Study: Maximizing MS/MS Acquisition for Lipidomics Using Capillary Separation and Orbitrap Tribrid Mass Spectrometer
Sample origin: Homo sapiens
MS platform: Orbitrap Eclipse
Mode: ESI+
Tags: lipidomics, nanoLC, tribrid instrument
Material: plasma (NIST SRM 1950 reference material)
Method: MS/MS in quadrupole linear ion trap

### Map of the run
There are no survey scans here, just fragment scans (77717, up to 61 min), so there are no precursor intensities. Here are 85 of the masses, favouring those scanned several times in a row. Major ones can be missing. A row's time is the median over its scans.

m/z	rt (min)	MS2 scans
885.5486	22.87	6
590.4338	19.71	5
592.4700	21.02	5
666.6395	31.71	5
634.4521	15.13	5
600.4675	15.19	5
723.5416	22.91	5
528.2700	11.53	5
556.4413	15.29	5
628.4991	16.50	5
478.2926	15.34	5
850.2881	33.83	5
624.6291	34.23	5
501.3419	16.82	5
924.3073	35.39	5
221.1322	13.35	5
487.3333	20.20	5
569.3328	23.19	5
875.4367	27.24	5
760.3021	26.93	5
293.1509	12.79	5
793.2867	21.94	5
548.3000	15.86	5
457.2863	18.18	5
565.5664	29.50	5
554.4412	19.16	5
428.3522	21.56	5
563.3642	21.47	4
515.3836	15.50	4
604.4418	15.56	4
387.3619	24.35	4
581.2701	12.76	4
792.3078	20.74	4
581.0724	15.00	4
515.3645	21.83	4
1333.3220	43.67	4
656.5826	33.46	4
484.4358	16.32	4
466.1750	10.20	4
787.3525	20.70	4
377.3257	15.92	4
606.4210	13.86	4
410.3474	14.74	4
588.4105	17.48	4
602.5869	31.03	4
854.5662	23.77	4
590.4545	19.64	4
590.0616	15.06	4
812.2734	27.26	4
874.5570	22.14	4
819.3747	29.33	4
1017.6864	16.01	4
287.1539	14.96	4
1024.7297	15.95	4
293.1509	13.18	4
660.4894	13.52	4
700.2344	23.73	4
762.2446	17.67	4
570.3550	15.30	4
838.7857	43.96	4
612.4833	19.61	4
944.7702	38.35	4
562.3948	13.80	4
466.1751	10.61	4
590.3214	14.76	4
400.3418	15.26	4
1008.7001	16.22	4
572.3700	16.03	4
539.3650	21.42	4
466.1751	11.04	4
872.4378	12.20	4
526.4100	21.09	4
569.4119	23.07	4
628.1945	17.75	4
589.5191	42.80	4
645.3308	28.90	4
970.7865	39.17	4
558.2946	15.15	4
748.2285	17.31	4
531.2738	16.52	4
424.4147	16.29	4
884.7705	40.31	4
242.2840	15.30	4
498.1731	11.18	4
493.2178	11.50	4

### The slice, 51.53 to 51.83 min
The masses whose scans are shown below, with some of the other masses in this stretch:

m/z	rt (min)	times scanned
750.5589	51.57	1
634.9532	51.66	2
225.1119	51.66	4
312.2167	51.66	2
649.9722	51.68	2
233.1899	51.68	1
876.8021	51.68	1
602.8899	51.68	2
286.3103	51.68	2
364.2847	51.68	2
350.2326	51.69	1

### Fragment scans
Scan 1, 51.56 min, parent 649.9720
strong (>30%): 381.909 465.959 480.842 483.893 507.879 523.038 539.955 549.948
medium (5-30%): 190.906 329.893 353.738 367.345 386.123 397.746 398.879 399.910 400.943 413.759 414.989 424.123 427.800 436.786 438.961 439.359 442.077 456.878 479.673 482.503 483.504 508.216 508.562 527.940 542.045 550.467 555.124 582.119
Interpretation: Reads as inorganic or metal-containing ion. Confidence 0.65.

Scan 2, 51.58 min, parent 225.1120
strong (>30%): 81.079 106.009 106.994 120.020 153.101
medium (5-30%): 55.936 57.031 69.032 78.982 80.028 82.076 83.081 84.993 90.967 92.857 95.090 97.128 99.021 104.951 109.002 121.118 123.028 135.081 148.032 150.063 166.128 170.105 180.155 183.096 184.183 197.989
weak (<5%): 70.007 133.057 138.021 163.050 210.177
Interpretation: Ion formula C12H17O4+; adduct and structure open. A better scan would help confirm this. Much of the strong signal is not assigned to this ion.

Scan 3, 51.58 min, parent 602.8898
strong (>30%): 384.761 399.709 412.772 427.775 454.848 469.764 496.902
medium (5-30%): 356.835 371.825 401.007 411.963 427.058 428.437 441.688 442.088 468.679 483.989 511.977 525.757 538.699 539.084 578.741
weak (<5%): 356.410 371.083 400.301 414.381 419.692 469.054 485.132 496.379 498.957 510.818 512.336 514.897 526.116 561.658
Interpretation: Reads as inorganic or metal-containing ion. Confidence 0.65.

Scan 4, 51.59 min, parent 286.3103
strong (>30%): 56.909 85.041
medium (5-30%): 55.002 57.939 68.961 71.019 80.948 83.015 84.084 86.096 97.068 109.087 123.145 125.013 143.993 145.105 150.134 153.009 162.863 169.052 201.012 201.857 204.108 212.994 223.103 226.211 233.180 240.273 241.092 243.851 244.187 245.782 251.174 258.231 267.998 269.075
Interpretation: Not annotated.

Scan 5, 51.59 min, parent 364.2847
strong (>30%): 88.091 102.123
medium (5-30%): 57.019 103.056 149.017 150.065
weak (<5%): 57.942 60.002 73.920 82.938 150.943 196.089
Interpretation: Tentative composition C22H38NO3+. A better scan would help confirm this. Much of the strong signal is not assigned to this ion.

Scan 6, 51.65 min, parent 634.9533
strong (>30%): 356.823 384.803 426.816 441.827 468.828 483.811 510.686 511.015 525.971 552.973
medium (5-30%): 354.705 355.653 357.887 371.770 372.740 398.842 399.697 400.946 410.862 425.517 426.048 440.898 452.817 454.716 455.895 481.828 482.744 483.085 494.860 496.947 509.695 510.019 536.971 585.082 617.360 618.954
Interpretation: Reads as inorganic or metal-containing ion. Confidence 0.65.

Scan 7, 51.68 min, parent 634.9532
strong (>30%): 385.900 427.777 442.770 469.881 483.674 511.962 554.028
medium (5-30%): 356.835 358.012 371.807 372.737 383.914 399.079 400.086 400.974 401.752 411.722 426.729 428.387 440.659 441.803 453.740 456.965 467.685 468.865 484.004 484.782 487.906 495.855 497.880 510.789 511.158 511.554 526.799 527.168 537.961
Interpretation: Reads as inorganic or metal-containing ion. Confidence 0.65.

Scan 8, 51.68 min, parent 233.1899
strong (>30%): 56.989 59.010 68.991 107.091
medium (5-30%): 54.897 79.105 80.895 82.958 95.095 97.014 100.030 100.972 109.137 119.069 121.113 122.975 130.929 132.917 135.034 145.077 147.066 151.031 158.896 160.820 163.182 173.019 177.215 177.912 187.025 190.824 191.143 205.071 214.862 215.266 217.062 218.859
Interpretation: Neutral losses: C3H6 to 191.143.

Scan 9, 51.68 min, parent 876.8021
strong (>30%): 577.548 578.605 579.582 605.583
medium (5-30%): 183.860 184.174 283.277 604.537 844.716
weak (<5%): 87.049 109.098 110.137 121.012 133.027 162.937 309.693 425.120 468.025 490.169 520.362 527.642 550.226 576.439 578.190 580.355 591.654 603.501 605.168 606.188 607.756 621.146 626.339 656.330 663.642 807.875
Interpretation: Tentative composition C55H106NO6+.

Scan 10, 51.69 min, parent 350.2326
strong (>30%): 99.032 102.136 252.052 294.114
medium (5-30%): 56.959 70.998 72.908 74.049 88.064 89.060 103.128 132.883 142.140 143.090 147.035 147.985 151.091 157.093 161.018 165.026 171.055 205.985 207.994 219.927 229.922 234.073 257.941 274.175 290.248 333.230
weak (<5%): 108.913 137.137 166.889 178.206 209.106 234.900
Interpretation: Tentative composition C20H32NO4+. Much of the strong signal is not assigned to this ion.

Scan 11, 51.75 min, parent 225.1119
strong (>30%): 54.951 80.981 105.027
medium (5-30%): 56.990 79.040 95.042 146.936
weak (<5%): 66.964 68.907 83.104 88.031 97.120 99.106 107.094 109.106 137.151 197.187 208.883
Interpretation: Ion formula C12H17O4+; adduct and structure open. A better scan would help confirm this.

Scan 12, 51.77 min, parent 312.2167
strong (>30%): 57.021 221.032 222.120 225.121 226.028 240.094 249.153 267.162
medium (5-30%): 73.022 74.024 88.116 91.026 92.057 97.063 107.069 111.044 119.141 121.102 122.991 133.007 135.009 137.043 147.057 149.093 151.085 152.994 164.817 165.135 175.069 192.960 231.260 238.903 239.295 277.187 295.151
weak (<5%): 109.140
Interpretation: Tentative composition C17H30NO4+. Another ion of the same compound would help confirm this. Much of the strong signal is not assigned to this ion.

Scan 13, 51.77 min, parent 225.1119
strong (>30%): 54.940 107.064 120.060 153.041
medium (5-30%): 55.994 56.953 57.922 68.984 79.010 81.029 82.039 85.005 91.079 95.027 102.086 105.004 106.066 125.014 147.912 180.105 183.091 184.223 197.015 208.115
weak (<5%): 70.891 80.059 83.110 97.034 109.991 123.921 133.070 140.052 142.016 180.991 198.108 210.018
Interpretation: Ion formula C12H17O4+; adduct and structure open. A better scan would help confirm this. Much of the strong signal is not assigned to this ion.

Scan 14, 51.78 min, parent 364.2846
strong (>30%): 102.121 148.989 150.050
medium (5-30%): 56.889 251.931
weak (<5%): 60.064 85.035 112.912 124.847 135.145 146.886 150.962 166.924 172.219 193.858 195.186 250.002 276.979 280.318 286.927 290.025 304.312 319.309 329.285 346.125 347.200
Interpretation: Tentative composition C22H38NO3+. Much of the strong signal is not assigned to this ion.

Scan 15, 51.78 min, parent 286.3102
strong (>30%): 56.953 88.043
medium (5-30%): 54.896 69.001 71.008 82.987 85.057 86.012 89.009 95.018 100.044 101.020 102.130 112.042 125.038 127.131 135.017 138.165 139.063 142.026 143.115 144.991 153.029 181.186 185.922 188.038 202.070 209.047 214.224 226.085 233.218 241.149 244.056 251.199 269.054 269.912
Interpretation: Not annotated.

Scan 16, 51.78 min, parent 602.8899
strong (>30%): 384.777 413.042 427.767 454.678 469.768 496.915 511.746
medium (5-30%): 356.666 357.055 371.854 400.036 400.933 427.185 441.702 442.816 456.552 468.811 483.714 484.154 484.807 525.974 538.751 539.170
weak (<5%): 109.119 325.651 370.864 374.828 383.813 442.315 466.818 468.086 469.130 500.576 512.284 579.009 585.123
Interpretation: Reads as inorganic or metal-containing ion. Confidence 0.65.

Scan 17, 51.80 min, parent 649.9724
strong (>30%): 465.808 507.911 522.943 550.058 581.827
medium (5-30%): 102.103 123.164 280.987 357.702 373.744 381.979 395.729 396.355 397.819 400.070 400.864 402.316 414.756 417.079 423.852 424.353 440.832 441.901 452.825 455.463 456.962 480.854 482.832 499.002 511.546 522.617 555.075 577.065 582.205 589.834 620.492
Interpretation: Reads as inorganic or metal-containing ion. Confidence 0.65.

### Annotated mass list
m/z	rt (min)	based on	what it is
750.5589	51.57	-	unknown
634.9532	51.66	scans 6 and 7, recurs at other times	probably an inorganic or metal-containing ion (perhaps background, or a peak's tail)
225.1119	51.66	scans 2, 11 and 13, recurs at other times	probably C12H17O4+ (the spectrum may be mixed) (perhaps background, or a peak's tail)
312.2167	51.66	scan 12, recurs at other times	tentatively C17H30NO4+ (the spectrum may be mixed) (perhaps background, or a peak's tail)
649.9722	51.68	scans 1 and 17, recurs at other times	probably an inorganic or metal-containing ion (perhaps background, or a peak's tail)
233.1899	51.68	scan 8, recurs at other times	unknown (perhaps background, or a peak's tail)
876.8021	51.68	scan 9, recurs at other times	tentatively C55H106NO6+ (perhaps background, or a peak's tail)
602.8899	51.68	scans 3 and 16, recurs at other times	probably an inorganic or metal-containing ion (perhaps background, or a peak's tail)
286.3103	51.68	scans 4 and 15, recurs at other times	unknown (perhaps background, or a peak's tail)
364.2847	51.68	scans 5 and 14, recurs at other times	tentatively C22H38NO3+ (the spectrum may be mixed) (perhaps background, or a peak's tail)
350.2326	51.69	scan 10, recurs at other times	tentatively C20H32NO4+ (the spectrum may be mixed) (perhaps background, or a peak's tail)